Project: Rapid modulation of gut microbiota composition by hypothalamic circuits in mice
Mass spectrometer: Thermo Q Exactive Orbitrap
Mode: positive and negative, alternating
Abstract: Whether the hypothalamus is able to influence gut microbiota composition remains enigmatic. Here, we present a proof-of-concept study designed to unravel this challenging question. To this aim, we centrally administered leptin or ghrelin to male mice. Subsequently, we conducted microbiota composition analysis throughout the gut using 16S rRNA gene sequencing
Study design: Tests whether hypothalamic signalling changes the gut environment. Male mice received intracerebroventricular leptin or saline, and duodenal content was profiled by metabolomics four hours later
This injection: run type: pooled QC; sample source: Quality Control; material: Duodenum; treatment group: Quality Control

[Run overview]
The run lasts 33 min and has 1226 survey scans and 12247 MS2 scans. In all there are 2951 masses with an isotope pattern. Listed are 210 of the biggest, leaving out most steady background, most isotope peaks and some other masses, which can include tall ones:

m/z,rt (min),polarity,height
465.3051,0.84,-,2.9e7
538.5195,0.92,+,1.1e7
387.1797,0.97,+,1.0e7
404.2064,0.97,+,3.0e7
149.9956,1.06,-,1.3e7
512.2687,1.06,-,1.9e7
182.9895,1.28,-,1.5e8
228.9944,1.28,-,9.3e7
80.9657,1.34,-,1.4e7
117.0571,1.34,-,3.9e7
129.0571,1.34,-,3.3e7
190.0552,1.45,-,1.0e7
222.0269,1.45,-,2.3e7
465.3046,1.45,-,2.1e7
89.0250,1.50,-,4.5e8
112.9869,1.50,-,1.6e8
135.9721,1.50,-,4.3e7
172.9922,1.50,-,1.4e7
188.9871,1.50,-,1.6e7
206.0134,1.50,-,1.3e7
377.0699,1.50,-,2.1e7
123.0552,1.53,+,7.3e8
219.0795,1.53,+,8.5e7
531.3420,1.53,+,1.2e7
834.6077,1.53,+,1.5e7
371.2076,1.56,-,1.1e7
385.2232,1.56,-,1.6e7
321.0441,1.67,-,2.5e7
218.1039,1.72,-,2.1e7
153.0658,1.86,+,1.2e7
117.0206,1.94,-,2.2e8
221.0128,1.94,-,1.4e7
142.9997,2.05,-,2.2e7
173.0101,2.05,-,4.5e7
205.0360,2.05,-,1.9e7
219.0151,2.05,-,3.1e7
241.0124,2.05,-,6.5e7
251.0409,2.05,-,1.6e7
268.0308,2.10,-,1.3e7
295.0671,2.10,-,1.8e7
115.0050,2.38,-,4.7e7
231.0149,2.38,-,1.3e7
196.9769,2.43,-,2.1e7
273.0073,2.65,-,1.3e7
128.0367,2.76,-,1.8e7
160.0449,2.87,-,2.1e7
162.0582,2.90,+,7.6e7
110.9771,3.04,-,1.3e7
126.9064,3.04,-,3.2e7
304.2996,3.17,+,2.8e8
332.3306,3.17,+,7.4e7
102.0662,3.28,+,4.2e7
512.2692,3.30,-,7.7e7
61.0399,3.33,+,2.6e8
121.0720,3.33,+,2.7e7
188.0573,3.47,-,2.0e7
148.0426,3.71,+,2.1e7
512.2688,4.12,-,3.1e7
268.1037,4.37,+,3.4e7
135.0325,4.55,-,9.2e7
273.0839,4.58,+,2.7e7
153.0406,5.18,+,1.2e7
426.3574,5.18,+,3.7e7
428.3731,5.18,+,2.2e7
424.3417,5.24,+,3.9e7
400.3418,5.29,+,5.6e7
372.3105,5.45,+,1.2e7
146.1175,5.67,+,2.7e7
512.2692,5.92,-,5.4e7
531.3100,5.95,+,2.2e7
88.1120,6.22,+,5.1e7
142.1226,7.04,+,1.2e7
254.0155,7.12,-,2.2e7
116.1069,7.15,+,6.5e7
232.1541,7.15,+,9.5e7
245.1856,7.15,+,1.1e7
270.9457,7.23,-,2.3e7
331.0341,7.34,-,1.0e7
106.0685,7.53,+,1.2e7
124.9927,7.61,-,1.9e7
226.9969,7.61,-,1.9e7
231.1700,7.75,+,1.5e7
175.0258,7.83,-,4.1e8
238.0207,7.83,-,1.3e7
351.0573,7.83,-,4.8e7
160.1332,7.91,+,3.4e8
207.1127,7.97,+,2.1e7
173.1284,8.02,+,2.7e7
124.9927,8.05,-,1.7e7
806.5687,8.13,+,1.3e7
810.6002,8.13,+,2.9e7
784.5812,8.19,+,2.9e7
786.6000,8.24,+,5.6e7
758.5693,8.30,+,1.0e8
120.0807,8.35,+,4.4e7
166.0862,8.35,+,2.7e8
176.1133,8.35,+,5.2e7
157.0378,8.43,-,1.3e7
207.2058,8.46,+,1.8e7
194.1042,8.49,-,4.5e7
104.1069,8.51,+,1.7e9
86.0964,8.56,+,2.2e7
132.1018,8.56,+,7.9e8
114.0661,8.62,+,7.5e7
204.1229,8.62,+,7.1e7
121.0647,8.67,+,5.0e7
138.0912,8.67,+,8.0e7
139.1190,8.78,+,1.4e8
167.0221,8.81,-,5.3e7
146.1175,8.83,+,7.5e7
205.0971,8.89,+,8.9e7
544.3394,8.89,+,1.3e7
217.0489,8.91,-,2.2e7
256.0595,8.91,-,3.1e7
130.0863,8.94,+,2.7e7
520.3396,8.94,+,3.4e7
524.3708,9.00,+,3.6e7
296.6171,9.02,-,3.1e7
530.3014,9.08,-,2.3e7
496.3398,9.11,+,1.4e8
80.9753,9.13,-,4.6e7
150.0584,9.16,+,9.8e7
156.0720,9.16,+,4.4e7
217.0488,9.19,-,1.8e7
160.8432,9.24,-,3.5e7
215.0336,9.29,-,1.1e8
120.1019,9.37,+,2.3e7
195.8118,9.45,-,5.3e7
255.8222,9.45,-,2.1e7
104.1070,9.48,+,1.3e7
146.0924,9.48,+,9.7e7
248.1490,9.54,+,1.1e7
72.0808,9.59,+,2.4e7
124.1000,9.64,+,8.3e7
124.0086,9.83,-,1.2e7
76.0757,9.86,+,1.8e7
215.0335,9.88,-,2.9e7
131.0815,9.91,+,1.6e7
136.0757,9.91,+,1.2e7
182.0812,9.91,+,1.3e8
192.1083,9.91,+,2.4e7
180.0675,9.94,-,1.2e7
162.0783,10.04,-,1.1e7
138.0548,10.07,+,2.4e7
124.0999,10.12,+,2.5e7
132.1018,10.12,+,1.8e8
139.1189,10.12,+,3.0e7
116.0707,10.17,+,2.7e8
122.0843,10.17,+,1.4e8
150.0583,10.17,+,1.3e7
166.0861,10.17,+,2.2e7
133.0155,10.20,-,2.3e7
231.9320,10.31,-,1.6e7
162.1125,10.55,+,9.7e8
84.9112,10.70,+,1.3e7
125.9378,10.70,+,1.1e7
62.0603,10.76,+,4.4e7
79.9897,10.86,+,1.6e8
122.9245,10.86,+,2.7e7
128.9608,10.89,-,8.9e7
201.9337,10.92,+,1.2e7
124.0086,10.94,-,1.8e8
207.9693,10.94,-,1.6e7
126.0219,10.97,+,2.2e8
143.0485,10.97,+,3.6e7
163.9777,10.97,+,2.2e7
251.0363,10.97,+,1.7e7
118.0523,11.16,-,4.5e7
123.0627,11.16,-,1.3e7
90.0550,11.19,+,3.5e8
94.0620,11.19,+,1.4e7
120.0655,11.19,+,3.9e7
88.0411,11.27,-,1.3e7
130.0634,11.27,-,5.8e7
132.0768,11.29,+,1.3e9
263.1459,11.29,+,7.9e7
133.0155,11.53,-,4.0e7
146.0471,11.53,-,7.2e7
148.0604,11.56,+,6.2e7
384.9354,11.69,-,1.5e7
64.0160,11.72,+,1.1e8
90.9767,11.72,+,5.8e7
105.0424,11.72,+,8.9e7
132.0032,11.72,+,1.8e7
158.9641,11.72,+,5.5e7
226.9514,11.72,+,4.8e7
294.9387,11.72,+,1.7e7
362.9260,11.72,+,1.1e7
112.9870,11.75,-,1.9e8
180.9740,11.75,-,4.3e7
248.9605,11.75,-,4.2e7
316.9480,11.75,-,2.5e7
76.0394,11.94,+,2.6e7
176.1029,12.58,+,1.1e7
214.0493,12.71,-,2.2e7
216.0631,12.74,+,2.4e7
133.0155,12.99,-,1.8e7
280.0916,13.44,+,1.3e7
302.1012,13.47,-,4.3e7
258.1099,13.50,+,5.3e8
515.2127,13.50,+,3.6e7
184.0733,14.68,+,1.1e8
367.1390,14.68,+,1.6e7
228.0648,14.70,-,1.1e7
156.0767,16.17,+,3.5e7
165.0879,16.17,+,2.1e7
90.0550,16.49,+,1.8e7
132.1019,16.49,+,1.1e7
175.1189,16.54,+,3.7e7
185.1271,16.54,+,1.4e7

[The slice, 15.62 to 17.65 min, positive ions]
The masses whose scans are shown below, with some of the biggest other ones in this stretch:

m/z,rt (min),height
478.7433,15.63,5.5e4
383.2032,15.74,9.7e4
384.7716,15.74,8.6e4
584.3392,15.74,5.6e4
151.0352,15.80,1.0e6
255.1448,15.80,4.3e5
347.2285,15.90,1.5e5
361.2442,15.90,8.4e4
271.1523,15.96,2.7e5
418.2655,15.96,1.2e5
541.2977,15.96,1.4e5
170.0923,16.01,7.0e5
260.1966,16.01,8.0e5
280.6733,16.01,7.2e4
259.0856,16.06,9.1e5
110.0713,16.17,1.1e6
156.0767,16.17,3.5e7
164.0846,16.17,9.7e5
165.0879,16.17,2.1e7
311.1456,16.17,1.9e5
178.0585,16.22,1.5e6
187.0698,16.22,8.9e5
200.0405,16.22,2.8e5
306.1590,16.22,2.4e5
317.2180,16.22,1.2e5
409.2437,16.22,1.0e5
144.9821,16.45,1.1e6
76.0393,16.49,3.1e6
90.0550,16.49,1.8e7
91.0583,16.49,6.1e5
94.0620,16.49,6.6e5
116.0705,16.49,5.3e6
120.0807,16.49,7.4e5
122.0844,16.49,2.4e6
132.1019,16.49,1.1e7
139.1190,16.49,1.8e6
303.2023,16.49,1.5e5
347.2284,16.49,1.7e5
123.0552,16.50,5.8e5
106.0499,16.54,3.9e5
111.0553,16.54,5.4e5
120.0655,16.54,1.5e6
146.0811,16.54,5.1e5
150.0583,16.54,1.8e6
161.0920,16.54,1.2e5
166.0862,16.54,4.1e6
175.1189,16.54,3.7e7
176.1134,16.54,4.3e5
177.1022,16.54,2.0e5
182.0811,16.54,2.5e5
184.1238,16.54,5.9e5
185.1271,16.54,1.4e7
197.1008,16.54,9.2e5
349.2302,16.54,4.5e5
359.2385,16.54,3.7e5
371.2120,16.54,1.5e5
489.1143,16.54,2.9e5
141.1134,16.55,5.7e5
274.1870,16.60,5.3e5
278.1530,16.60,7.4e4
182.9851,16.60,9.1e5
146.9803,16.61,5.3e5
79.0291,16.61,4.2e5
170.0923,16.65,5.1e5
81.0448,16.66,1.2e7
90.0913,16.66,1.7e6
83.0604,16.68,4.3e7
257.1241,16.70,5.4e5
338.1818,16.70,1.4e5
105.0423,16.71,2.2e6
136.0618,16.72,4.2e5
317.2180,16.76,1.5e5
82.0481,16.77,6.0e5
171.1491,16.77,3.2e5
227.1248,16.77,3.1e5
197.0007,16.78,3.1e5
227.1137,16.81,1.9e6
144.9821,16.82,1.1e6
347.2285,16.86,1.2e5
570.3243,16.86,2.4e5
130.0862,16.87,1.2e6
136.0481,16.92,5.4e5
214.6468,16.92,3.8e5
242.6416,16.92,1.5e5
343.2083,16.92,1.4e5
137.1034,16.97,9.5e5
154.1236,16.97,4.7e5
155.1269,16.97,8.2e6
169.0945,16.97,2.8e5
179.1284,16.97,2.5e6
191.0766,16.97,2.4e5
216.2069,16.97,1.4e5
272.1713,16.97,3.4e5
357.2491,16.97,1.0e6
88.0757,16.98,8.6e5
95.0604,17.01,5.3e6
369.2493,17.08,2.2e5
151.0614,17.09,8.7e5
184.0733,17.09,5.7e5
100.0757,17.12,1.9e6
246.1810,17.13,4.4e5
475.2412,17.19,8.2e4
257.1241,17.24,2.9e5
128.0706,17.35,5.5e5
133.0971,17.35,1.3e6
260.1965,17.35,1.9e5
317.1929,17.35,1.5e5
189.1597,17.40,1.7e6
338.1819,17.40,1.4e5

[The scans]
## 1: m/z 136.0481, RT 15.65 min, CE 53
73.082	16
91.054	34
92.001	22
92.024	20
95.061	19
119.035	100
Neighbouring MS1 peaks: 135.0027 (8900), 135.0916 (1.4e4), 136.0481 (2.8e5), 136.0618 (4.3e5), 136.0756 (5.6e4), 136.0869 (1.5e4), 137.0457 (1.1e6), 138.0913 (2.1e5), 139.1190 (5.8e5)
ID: Small ions: 92.024 C4H2N3+. The spectrum may be mixed.

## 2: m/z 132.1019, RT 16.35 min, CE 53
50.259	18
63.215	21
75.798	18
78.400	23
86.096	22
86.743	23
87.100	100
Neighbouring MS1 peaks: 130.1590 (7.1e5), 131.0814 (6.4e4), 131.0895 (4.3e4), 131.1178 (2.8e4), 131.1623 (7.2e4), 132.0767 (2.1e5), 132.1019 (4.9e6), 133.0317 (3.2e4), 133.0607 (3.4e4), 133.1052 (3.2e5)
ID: Likely formula C6H13NO2 ([M+H]+, ion C6H14NO2+). Some main peaks are unassigned, so the spectrum may be mixed.

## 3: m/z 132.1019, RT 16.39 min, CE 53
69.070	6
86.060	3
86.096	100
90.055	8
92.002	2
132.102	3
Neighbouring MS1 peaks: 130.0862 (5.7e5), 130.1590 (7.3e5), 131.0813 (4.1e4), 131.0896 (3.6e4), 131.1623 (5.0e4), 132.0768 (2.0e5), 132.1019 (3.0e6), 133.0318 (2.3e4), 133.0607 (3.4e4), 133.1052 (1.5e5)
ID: [M+H]+ of C6H13NO2; a weak lead is Leucine, CC(C)CC(N)C(=O)O or something close to it. Likely class: Carboxylic acids and derivatives.
Fragment ions: 132.102 C6H14NO2+ (precursor) | 90.055 C3H8NO2+ loss of C3H6 | 86.096 C5H12N+ loss of CH2O2 | 69.070 C5H9+ loss of CH5NO2

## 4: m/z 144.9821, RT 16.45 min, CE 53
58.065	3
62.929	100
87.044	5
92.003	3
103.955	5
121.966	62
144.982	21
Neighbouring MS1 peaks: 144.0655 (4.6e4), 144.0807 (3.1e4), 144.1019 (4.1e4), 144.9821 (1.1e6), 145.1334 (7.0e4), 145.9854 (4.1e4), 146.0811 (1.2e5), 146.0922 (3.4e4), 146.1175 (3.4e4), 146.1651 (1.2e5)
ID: Likely inorganic or metal-containing ion.

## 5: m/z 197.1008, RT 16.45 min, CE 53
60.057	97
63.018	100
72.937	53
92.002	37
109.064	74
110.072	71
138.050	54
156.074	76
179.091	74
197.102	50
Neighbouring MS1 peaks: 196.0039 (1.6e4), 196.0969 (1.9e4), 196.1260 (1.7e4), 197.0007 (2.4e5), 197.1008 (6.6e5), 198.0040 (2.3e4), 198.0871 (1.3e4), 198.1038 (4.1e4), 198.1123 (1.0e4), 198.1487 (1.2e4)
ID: Ion formula C6H14N4NaO2+; adduct and structure open. A better scan would help confirm this.
Structure candidates for C6H14N4O2 [M+Na]+, most likely first: Arginine, NC(N)=NCCCC(N)C(=O)O: 0.29 | not listed: 0.71
Fragment ions: 197.102 C6H14N4NaO2+ (precursor) | 179.091 C6H12N4NaO+ loss of H2O | 156.074 C4H11N3NaO2+ loss of C2H3N | 110.072 C5H8N3+ | 109.064 C5H7N3+•

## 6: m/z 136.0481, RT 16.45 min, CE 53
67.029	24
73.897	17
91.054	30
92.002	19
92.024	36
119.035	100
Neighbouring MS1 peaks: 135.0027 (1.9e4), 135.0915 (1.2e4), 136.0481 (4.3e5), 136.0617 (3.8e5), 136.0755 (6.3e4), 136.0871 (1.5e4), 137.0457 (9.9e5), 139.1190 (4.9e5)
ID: Ion formula C4H7N3NaO+; adduct and structure open. This ion alone may not settle the call. The spectrum may be mixed.

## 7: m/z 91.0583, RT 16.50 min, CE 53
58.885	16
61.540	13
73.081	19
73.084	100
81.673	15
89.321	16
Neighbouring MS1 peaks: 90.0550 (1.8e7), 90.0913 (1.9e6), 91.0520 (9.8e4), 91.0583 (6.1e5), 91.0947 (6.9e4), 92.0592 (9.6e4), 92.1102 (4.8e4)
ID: Ion formula C3H8NO2+; adduct and structure open. The selected precursor is its M+1 isotope peak.

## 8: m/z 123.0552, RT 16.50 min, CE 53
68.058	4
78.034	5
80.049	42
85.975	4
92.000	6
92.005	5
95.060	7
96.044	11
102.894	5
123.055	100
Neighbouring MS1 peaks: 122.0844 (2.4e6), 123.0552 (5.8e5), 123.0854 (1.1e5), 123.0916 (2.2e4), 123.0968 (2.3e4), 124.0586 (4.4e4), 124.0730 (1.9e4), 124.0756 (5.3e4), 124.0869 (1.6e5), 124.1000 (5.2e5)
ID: [M+H]+ of C6H6N2O; best candidate, uncertain: Nicotinamide, NC(=O)c1cccnc1.
Structure candidates for C6H6N2O [M+H]+, most likely first: Nicotinamide, NC(=O)c1cccnc1: 0.61 | not listed: 0.39
Fragment ions: 123.055 C6H7N2O+ (precursor) | 96.044 C5H6NO+ loss of HCN | 95.060 C5H7N2+ loss of CO | 80.049 C5H6N+ loss of HNCO | 78.034 C5H4N+ loss of CH3NO

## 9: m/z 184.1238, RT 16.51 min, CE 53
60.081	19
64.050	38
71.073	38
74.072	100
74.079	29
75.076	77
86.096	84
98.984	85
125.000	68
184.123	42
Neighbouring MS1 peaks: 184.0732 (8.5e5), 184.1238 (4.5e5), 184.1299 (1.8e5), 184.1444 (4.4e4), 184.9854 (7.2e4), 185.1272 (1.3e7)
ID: Not annotated. The spectrum may be mixed.

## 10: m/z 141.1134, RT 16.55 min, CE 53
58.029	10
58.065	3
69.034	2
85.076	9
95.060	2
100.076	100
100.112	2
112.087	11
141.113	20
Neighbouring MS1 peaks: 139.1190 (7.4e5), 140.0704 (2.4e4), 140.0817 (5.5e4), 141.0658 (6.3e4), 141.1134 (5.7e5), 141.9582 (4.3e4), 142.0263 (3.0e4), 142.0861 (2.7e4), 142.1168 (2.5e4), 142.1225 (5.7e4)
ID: Ion formula C6H13N4+; adduct and structure open.

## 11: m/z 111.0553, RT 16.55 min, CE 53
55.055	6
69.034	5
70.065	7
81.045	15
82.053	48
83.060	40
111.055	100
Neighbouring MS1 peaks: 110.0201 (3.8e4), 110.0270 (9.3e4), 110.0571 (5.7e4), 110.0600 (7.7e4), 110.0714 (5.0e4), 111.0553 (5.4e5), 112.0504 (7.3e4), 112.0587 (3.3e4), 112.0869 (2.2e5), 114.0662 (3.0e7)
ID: Likely Imidazole-4-acetaldehyde, O=CCc1c[nH]cn1 (C5H6N2O, [M+H]+). Likely class: Azoles.
Structure candidates for C5H6N2O [M+H]+, most likely first: Imidazole-4-acetaldehyde, O=CCc1c[nH]cn1: 0.81 | not listed: 0.19
Fragment ions: 111.055 C5H7N2O+ (precursor) | 83.060 C4H7N2+ loss of CO | 81.045 C4H5N2+ loss of CH2O | 69.034 C4H5O+ loss of CH2N2 | 55.055 C4H7+ loss of CN2O

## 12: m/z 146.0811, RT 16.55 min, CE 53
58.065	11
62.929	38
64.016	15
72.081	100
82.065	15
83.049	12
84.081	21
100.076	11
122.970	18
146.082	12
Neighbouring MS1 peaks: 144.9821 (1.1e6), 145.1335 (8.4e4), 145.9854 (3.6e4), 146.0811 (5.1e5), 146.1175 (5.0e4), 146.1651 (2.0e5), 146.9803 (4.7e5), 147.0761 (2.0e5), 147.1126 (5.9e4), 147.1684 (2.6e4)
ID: Likely formula C6H11NO3 ([M+H]+, ion C6H12NO3+). Likely class: Carboxylic acids and derivatives.
Structure candidates for C6H11NO3 [M+H]+, most likely first: 3-amino-4-methyl-2-oxopentanoic acid, CC(C)C(N)C(=O)C(=O)O: 0.35 | 2-formamido-3-methylbutanoic acid, CC(C)C(NC=O)C(=O)O: 0.10 | 3-amino-2-oxohexanoic acid, CCCC(N)C(=O)C(=O)O: 0.04 | not listed: 0.51
Fragment ions: 146.082 C6H12NO3+ (precursor) | 100.076 C5H10NO+ loss of CH2O2 | 84.081 C5H10N+ loss of CH2O3 | 83.049 C5H7O+ loss of CH5NO2 | 82.065 C5H8N+ loss of CH2O2 + H2O | 72.081 C4H10N+ loss of C2H2O3 | 58.065 C3H8N+ loss of C3H4O3

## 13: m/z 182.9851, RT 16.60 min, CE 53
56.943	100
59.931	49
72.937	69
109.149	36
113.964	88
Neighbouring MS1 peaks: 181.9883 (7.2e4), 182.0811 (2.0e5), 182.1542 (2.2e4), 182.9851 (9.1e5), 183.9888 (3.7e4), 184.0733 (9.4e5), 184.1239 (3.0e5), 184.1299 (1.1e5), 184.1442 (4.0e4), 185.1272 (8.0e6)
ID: Likely inorganic or metal-containing ion.

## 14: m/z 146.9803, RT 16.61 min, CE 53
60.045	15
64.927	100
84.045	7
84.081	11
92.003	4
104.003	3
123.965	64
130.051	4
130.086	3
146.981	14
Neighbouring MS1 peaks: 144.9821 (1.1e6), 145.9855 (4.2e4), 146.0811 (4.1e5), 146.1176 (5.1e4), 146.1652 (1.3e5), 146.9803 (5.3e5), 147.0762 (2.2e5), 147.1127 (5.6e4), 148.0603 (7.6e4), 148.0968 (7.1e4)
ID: Likely inorganic or metal-containing ion.

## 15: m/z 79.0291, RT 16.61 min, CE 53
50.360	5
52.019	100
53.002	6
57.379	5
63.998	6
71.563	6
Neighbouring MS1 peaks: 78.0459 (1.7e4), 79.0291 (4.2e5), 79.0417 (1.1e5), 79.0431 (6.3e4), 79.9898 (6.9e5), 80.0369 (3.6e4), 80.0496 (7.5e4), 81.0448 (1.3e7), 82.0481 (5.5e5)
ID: Likely formula C4H2N2 ([M+H]+, ion C4H3N2+).
Structure candidates for C4H2N2 [M+H]+, most likely first: fumaronitrile, N#CC=CC#N: 0.12 | 2,6-diazabicyclo[2.2.0]hexa-1(6),2,4-triene, c1nc2ncc1-2: 0.03 | not listed: 0.85
Fragment ions: 52.019 C3H2N+ loss of HCN

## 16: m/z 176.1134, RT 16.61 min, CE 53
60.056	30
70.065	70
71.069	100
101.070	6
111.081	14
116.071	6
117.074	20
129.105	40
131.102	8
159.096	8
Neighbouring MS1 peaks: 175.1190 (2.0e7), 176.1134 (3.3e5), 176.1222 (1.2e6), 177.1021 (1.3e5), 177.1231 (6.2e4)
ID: Not annotated. The spectrum may be mixed.

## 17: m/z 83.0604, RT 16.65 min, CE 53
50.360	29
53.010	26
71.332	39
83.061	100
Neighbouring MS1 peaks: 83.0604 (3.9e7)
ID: Ion formula C4H7N2+; adduct and structure open. A better scan would help confirm this.

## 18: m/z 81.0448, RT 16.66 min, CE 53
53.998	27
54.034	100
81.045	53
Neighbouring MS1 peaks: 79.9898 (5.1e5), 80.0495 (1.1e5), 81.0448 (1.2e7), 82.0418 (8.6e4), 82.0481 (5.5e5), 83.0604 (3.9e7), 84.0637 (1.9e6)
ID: Likely formula C4H4N2 ([M+H]+, ion C4H5N2+).
Structure candidates for C4H4N2 [M+H]+, most likely first: Pyrimidine, c1cncnc1: 0.37 | Pyrazine, c1cnccn1: 0.19 | Pyridazine, c1ccnnc1: 0.06 | not listed: 0.38
Fragment ions: 81.045 C4H5N2+ (precursor) | 54.034 C3H4N+ loss of HCN

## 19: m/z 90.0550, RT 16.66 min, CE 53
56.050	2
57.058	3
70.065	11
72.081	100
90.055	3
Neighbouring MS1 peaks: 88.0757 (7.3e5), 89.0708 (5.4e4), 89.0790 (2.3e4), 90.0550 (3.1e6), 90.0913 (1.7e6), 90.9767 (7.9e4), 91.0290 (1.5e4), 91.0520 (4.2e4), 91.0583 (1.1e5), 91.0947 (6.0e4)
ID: Ion formula C3H8NO2+; adduct and structure open. Some main peaks are unassigned, so the spectrum may be mixed.

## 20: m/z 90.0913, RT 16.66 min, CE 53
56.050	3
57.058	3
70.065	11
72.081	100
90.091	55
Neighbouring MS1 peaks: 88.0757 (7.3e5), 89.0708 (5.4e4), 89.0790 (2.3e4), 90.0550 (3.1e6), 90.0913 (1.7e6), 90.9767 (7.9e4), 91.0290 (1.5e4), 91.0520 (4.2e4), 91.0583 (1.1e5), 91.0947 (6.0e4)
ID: Likely Dimethylethanolamine, CN(C)CCO (C4H11NO, [M+H]+). Likely class: Organonitrogen compounds. The spectrum may be mixed.
Structure candidates for C4H11NO [M+H]+, most likely first: Dimethylethanolamine, CN(C)CCO: 0.77 | not listed: 0.23
Fragment ions: 90.091 C4H12NO+ (precursor) | 72.081 C4H10N+ loss of H2O

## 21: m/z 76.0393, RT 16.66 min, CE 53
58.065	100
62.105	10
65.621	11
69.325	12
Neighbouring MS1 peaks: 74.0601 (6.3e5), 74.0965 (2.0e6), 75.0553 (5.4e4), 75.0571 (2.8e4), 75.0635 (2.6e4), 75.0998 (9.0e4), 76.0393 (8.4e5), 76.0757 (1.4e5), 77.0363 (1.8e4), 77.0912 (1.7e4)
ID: Ion formula C2H6NO2+; adduct and structure open. A better scan would help confirm this. Some main peaks are unassigned, so the spectrum may be mixed.

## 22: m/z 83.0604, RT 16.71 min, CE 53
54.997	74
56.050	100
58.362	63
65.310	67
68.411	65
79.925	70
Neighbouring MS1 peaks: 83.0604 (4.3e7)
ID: Ion formula C4H7N2+; adduct and structure open. Possibly formed in the source. Some main peaks are unassigned, so the spectrum may be mixed.

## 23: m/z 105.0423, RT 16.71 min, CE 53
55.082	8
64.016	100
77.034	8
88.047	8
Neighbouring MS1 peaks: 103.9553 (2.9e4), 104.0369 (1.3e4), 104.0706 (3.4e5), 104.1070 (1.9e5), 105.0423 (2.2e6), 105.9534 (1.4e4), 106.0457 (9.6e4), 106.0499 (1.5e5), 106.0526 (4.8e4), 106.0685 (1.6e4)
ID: Ion formula probably C4H6N2Na+. A better scan would help confirm this.
Fragment ions: 64.016 C2H3NNa+ loss of C2H3N

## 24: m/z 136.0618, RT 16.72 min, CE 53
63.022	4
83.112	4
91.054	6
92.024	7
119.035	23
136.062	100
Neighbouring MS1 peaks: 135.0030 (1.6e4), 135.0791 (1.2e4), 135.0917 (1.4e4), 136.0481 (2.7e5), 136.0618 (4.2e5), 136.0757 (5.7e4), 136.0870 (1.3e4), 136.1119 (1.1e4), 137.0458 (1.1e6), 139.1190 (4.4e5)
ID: Ion formula C5H6N5+; adduct and structure open. Likely class: Imidazopyrimidines.
Fragment ions: 136.062 C5H6N5+ (precursor) | 119.035 C5H3N4+ loss of NH3 | 92.024 C4H2N3+ loss of CH4N2

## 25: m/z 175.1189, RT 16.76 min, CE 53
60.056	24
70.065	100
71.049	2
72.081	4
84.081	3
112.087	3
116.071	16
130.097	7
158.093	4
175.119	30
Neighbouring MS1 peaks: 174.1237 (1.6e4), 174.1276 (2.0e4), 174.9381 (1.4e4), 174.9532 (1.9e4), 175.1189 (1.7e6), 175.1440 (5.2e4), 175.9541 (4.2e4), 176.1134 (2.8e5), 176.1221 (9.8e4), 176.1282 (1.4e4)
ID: This mass peaks at the same time as that of scan 5, and together they fit one molecule, C6H14N4O2, as [M+Na]+ there and [M+H]+ here. Putatively Arginine (C6H14N4O2, [M+H]+): N=C(N)NCCCC(N)C(=O)O. (Carboxylic acids and derivatives).
Fragment ions: 175.119 C6H15N4O2+ (precursor) | 158.093 C6H12N3O2+ loss of NH3 | 130.097 C5H12N3O+ loss of CH3NO | 116.071 C5H10NO2+ loss of CH5N3 | 112.087 C5H10N3+ loss of CH5NO2 | 72.081 C4H10N+ | 71.049 C4H7O+ | 70.065 C4H8N+

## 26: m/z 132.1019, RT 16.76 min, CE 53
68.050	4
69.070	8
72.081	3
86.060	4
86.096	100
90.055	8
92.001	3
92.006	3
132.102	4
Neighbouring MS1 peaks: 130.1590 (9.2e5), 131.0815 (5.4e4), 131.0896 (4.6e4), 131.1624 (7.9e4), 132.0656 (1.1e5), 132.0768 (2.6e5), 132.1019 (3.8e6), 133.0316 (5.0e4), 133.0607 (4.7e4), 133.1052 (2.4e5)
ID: [M+H]+ of C6H13NO2; a weak lead is Leucine, CC(C)CC(N)C(=O)O or something close to it. Likely class: Carboxylic acids and derivatives.
Fragment ions: 132.102 C6H14NO2+ (precursor) | 90.055 C3H8NO2+ loss of C3H6 | 86.096 C5H12N+ loss of CH2O2 | 86.060 C4H8NO+ loss of C2H6O | 69.070 C5H9+ loss of CH5NO2 | 68.050 C4H6N+

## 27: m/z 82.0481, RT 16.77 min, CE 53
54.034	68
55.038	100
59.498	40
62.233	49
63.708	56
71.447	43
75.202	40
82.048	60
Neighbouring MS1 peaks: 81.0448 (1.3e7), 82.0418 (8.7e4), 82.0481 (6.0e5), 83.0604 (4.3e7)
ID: Ion formula C4H5N2+; adduct and structure open. The selected precursor is its M+1 isotope peak.

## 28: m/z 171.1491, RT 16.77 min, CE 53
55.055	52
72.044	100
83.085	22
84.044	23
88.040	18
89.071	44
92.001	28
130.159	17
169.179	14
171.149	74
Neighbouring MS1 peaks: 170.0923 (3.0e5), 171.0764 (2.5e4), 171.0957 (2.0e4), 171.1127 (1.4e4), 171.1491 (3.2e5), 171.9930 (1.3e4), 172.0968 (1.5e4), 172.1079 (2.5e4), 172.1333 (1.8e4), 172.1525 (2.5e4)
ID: [M+H]+ of C9H18N2O; best candidate, uncertain: 3-Cyclohexyl-1,1-dimethylurea, CN(C)C(=O)NC1CCCCC1.
Structure candidates for C9H18N2O [M+H]+, most likely first: 3-Cyclohexyl-1,1-dimethylurea, CN(C)C(=O)NC1CCCCC1: 0.59 | N,N,4,4,6-pentamethyl-5,6-dihydro-1,3-oxazin-2-amine, CC1CC(C)(C)N=C(N(C)C)O1: 0.10 | not listed: 0.31
Fragment ions: 171.149 C9H19N2O+ (precursor) | 89.071 C3H9N2O+ loss of C6H10 | 84.044 C4H6NO+ loss of C5H13N | 83.085 C6H11+ loss of C3H8N2O | 72.044 C3H6NO+ loss of C6H13N | 55.055 C4H7+

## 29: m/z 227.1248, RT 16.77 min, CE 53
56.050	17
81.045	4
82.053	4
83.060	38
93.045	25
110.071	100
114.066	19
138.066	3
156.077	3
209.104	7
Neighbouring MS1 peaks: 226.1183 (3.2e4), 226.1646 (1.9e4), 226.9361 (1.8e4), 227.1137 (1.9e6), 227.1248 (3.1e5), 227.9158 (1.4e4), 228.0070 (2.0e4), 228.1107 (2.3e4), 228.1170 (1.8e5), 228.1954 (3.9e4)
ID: Ion formula C8H15N6O2+; adduct and structure open. A better scan would help confirm this. The spectrum may be mixed.
Fragment ions: 114.066 C4H8N3O+ | 110.071 C5H8N3+ | 93.045 C5H5N2+ | 83.060 C4H7N2+ | 81.045 C4H5N2+ | 56.050 C3H6N+

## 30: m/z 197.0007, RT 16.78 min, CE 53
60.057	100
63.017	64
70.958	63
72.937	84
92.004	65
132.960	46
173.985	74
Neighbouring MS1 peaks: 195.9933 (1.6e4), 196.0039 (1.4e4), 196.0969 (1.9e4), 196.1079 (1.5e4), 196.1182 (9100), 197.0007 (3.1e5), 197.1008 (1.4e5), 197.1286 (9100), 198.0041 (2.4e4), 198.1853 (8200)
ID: Reads as iron adduct ion (FeC6H9N2O2+).

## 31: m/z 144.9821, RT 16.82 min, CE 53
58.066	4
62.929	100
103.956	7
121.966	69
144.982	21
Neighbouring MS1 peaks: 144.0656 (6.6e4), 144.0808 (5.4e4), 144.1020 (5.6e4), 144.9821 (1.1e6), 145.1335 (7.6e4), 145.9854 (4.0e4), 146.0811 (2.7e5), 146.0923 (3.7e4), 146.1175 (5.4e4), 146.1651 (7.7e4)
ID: Likely inorganic or metal-containing ion.

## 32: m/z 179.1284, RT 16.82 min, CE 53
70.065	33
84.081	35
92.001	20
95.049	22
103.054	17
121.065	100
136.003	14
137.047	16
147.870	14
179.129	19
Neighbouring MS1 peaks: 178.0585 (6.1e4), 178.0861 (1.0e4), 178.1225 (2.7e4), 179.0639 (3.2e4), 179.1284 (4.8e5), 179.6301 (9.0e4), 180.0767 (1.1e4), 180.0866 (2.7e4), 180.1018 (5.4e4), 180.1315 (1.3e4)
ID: Likely multiply charged ion. This ion alone may not settle the call.

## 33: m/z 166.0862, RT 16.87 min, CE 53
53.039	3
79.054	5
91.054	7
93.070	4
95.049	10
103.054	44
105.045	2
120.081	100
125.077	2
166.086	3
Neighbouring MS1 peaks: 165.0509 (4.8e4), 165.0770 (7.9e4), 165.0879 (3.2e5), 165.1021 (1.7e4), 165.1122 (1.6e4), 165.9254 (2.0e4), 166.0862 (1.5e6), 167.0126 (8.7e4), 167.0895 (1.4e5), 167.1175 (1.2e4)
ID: Neutral formula C9H11NO2 ([M+H]+); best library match Phenylalanine, SMILES NC(Cc1ccccc1)C(=O)O. (Carboxylic acids and derivatives).
Fragment ions: 166.086 C9H12NO2+ (precursor) | 120.081 C8H10N+ phenylalanine immonium | 103.054 C8H7+ loss of CH5NO2 | 95.049 C6H7O+ loss of C3H5NO | 93.070 C7H9+ loss of C2H3NO2 | 91.054 C7H7+ benzyl/tropylium | 79.054 C6H7+ loss of C3H5NO2 | 53.039 C4H5+

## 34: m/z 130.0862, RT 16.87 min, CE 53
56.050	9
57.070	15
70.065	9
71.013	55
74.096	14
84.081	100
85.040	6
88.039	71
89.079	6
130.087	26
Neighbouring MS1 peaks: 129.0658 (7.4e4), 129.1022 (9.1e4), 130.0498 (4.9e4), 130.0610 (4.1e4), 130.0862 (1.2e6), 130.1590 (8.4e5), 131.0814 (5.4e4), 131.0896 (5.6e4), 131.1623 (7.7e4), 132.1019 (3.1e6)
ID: Ion formula C6H12NO2+; adduct and structure open.
Fragment ions: 130.087 C6H12NO2+ (precursor) | 88.039 C3H6NO2+ loss of C3H6 | 84.081 C5H10N+ loss of CH2O2 | 74.096 C4H12N+ loss of C2O2 | 71.013 C3H3O2+ loss of C3H9N | 70.065 C4H8N+ loss of C2H4O2 | 57.070 C4H9+ loss of C2H3NO2 | 56.050 C3H6N+ loss of C3H6O2

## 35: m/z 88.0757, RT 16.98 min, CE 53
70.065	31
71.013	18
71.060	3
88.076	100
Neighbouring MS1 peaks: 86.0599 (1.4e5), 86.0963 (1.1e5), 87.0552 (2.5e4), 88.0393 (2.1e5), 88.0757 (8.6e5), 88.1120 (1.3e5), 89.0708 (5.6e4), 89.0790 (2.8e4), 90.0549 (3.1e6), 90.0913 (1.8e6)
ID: Likely formula C4H9NO ([M+H]+, ion C4H10NO+).
Structure candidates for C4H9NO [M+H]+, most likely first: 2-(1-Aziridinyl)ethanol, OCCN1CC1: 0.32 | pyrrolidin-3-ol, OC1CCNC1: 0.06 | 3-aminobutan-2-one, CC(=O)C(C)N: 0.05 | not listed: 0.57
Fragment ions: 88.076 C4H10NO+ (precursor) | 70.065 C4H8N+ loss of H2O

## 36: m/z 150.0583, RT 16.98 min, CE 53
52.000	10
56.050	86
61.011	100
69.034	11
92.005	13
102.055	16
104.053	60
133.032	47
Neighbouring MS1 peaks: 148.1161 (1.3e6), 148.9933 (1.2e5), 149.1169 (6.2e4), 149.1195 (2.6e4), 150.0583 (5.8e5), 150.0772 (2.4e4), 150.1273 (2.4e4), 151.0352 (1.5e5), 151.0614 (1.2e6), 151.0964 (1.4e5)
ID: Methionine, C5H11NO2S, [M+H]+, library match (level 2). SMILES OC(=O)C(N)CCSC.
Fragment ions: 133.032 C5H9O2S+ loss of NH3 | 104.053 C4H10NS+ loss of CH2O2 | 102.055 C4H8NO2+ loss of CH4S | 61.011 C2H5S+ loss of C3H7NO2 | 56.050 C3H6N+ loss of C2H6O2S

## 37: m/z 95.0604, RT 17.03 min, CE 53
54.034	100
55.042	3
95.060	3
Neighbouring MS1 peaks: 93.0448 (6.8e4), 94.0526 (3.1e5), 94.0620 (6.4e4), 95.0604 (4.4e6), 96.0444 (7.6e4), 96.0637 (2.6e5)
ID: Ion formula C5H7N2+; adduct and structure open.
Fragment ions: 95.060 C5H7N2+ (precursor) | 54.034 C3H4N+ loss of C2H3N

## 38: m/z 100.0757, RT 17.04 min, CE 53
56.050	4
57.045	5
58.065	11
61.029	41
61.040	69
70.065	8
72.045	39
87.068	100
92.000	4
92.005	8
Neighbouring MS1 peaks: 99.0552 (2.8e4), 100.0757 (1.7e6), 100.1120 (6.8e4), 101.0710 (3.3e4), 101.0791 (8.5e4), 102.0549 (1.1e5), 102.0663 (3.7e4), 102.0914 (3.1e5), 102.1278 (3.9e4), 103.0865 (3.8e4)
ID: Ion formula C5H10NO+; adduct and structure open.
Fragment ions: 72.045 C3H6NO+ loss of C2H4 | 70.065 C4H8N+ loss of CH2O | 58.065 C3H8N+ loss of C2H2O | 56.050 C3H6N+ loss of C2H4O

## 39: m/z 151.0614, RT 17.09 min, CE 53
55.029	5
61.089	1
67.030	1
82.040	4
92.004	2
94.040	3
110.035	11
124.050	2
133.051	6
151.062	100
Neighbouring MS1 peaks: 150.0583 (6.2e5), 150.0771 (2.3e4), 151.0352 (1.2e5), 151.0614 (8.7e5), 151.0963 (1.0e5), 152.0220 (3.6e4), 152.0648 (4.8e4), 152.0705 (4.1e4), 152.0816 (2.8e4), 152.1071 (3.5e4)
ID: Ion formula C6H7N4O+; adduct and structure open. Likely class: Imidazopyrimidines.
Fragment ions: 151.062 C6H7N4O+ (precursor) | 133.051 C6H5N4+ loss of H2O | 124.050 C5H6N3O+ loss of HCN | 110.035 C4H4N3O+ loss of C2H3N | 94.040 C4H4N3+ loss of C2H3NO | 82.040 C3H4N3+ loss of C3H3NO | 67.030 C3H3N2+ loss of C3H4N2O | 55.029 C2H3N2+ loss of C4H4N2O

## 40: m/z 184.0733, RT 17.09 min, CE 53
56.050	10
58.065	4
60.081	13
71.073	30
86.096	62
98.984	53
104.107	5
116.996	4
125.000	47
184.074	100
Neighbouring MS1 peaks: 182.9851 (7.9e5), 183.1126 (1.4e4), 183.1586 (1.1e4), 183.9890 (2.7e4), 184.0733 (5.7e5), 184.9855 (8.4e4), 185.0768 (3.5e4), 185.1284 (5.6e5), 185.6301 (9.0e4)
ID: Ion formula C5H15NO4P+; adduct and structure open.
Fragment ions: 184.074 C5H15NO4P+ (precursor) | 125.000 C2H6O4P+ loss of C3H9N | 104.107 C5H14NO+ loss of HPO3 | 98.984 H4O4P+ loss of C5H11N | 86.096 C5H12N+ loss of H3PO4 | 60.081 C3H10N+ | 58.065 C3H8N+ | 56.050 C3H6N+

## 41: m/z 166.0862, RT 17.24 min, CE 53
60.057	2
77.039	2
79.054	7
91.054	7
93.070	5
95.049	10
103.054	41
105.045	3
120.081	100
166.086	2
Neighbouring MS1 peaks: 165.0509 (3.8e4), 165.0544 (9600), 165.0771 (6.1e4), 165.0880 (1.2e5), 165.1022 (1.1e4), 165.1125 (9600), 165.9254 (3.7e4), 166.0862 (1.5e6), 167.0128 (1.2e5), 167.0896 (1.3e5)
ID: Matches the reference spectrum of Phenylalanine. Formula C9H11NO2, ion [M+H]+, structure NC(Cc1ccccc1)C(=O)O.
Fragment ions: 166.086 C9H12NO2+ (precursor) | 120.081 C8H10N+ phenylalanine immonium | 103.054 C8H7+ loss of CH5NO2 | 95.049 C6H7O+ loss of C3H5NO | 93.070 C7H9+ loss of C2H3NO2 | 91.054 C7H7+ benzyl/tropylium | 79.054 C6H7+ loss of C3H5NO2

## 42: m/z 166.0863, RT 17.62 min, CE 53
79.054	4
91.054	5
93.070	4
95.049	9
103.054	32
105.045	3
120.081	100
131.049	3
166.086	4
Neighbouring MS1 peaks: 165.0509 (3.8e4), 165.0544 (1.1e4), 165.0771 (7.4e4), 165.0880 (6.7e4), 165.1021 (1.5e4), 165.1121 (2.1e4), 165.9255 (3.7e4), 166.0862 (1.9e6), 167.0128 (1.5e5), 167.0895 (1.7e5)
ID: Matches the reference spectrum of Phenylalanine. Formula C9H11NO2, ion [M+H]+, structure NC(Cc1ccccc1)C(=O)O. Belongs to Organic acids and derivatives / Carboxylic acids and derivatives.
Fragment ions: 166.086 C9H12NO2+ (precursor) | 120.081 C8H10N+ phenylalanine immonium | 103.054 C8H7+ loss of CH5NO2 | 95.049 C6H7O+ loss of C3H5NO | 93.070 C7H9+ loss of C2H3NO2 | 91.054 C7H7+ benzyl/tropylium | 79.054 C6H7+ loss of C3H5NO2

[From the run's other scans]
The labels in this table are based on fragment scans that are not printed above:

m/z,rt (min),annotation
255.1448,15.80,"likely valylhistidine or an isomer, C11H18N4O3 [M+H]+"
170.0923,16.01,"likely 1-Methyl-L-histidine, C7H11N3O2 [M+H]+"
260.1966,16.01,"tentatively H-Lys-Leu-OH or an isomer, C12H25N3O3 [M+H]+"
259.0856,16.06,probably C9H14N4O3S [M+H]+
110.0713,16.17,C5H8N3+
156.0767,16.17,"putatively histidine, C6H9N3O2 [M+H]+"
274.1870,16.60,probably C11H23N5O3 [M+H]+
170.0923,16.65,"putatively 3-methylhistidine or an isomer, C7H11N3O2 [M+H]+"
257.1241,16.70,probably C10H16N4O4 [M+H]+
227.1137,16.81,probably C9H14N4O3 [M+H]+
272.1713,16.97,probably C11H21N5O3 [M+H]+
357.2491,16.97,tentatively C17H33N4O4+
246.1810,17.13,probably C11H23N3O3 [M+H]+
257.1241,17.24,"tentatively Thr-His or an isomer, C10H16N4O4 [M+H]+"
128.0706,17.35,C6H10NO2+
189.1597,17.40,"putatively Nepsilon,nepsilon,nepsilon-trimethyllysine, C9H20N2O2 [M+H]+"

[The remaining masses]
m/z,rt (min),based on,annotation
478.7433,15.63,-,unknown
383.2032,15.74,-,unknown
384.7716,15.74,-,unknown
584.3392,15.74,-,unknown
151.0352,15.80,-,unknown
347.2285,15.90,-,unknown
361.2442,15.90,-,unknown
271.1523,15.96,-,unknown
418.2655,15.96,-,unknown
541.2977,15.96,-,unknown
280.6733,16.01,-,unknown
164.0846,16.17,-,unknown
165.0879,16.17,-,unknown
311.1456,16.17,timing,probably [2M+H]+ of the molecule that gives 156.0767 (putatively histidine)
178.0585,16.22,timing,probably [M+Na]+ of the molecule that gives 156.0767 (putatively histidine)
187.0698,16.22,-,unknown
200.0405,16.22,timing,probably [M+2Na-H]+ of the molecule that gives 156.0767 (putatively histidine)
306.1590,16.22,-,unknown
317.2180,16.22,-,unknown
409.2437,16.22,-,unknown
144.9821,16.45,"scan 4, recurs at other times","probably an inorganic or metal-containing ion (perhaps background, or a peak's tail)"
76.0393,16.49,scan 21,probably C2H6NO2+ (the spectrum may be mixed)
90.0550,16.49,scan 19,probably C3H8NO2+ (the spectrum may be mixed)
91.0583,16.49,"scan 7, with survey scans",probably an isotope peak of 90.0550
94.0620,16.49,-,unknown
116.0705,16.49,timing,probably an in-source fragment of the molecule that gives 175.1189 (putatively Arginine)
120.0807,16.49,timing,probably an in-source fragment of the molecule that gives 166.0862 (putatively Phenylalanine)
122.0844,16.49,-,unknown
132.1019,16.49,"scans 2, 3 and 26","tentatively Leucine or an isomer, C6H13NO2 [M+H]+"
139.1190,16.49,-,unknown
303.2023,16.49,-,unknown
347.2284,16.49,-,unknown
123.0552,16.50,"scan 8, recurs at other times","tentatively Nicotinamide, C6H6N2O [M+H]+ (perhaps background, or a peak's tail)"
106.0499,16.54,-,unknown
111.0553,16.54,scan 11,"likely Imidazole-4-acetaldehyde, C5H6N2O [M+H]+"
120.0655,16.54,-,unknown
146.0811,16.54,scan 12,probably C6H11NO3 [M+H]+
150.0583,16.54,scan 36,"putatively Methionine, C5H11NO2S [M+H]+"
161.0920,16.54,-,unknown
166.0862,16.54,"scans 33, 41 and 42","putatively Phenylalanine, C9H11NO2 [M+H]+"
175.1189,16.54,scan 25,"putatively Arginine, C6H14N4O2 [M+H]+"
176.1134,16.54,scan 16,unknown
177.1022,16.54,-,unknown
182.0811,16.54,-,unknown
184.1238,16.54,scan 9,unknown
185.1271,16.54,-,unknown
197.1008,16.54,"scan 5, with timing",probably [M+Na]+ of the molecule that gives 175.1189 (putatively Arginine)
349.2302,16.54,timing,probably [2M+H]+ of the molecule that gives 175.1189 (putatively Arginine)
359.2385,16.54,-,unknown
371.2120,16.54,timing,probably [2M+Na]+ of the molecule that gives 175.1189 (putatively Arginine)
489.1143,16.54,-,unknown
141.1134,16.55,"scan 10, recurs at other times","probably C6H13N4+ (perhaps background, or a peak's tail)"
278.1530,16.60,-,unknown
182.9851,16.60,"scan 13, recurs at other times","probably an inorganic or metal-containing ion (perhaps background, or a peak's tail)"
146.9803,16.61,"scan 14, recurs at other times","probably an inorganic or metal-containing ion (perhaps background, or a peak's tail)"
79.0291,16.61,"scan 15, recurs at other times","probably C4H2N2 [M+H]+ (perhaps background, or a peak's tail)"
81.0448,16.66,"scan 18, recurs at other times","probably C4H4N2 [M+H]+ (perhaps background, or a peak's tail)"
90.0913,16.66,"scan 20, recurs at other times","likely Dimethylethanolamine, C4H11NO [M+H]+ (the spectrum may be mixed) (perhaps background, or a peak's tail)"
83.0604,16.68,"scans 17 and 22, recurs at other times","probably C4H7N2+ (perhaps background, or a peak's tail)"
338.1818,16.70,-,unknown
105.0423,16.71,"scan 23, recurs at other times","tentatively C4H6N2Na+ (perhaps background, or a peak's tail)"
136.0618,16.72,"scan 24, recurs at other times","C5H6N5+ (perhaps background, or a peak's tail)"
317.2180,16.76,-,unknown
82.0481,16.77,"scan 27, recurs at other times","perhaps an isotope peak of C4H5N2+ (perhaps background, or a peak's tail)"
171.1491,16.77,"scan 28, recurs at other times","tentatively 3-Cyclohexyl-1,1-dimethylurea, C9H18N2O [M+H]+ (perhaps background, or a peak's tail)"
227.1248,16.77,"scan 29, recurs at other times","probably C8H15N6O2+ (the spectrum may be mixed) (perhaps background, or a peak's tail)"
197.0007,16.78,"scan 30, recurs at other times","probably an iron adduct ion (perhaps background, or a peak's tail)"
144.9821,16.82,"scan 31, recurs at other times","probably an inorganic or metal-containing ion (perhaps background, or a peak's tail)"
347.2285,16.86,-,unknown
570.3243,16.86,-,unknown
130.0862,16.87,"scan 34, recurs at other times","C6H12NO2+ (perhaps background, or a peak's tail)"
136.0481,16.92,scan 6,probably C4H7N3NaO+ (the spectrum may be mixed)
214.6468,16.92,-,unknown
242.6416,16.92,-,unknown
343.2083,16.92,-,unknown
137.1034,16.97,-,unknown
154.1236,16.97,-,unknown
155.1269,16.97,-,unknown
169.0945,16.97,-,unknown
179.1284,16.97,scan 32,probably a multiply charged ion
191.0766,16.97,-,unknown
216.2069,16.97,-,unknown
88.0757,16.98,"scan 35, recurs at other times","probably C4H9NO [M+H]+ (perhaps background, or a peak's tail)"
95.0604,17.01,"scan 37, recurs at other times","C5H7N2+ (perhaps background, or a peak's tail)"
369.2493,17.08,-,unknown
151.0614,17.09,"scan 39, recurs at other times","C6H7N4O+ (perhaps background, or a peak's tail)"
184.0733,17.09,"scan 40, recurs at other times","C5H15NO4P+ (perhaps background, or a peak's tail)"
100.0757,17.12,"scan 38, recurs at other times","C5H10NO+ (perhaps background, or a peak's tail)"
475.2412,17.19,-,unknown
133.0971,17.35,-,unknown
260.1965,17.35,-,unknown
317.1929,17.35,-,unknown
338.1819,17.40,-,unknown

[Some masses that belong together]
- At 16.17 min, 4 masses probably come from one molecule, putatively histidine (C6H9N3O2): 156.0767 [M+H]+, 178.0585 [M+Na]+, 200.0405 [M+2Na-H]+ and 311.1456 [2M+H]+.
- At 16.54 min, 5 masses probably come from one molecule, putatively Arginine (C6H14N4O2): 175.1189 [M+H]+, 197.1008 [M+Na]+, 349.2302 [2M+H]+, 371.2120 [2M+Na]+ and 116.0705 fragment.
- At 16.54 min, 2 masses probably come from one molecule, putatively Phenylalanine (C9H11NO2): 166.0862 [M+H]+ and 120.0807 fragment.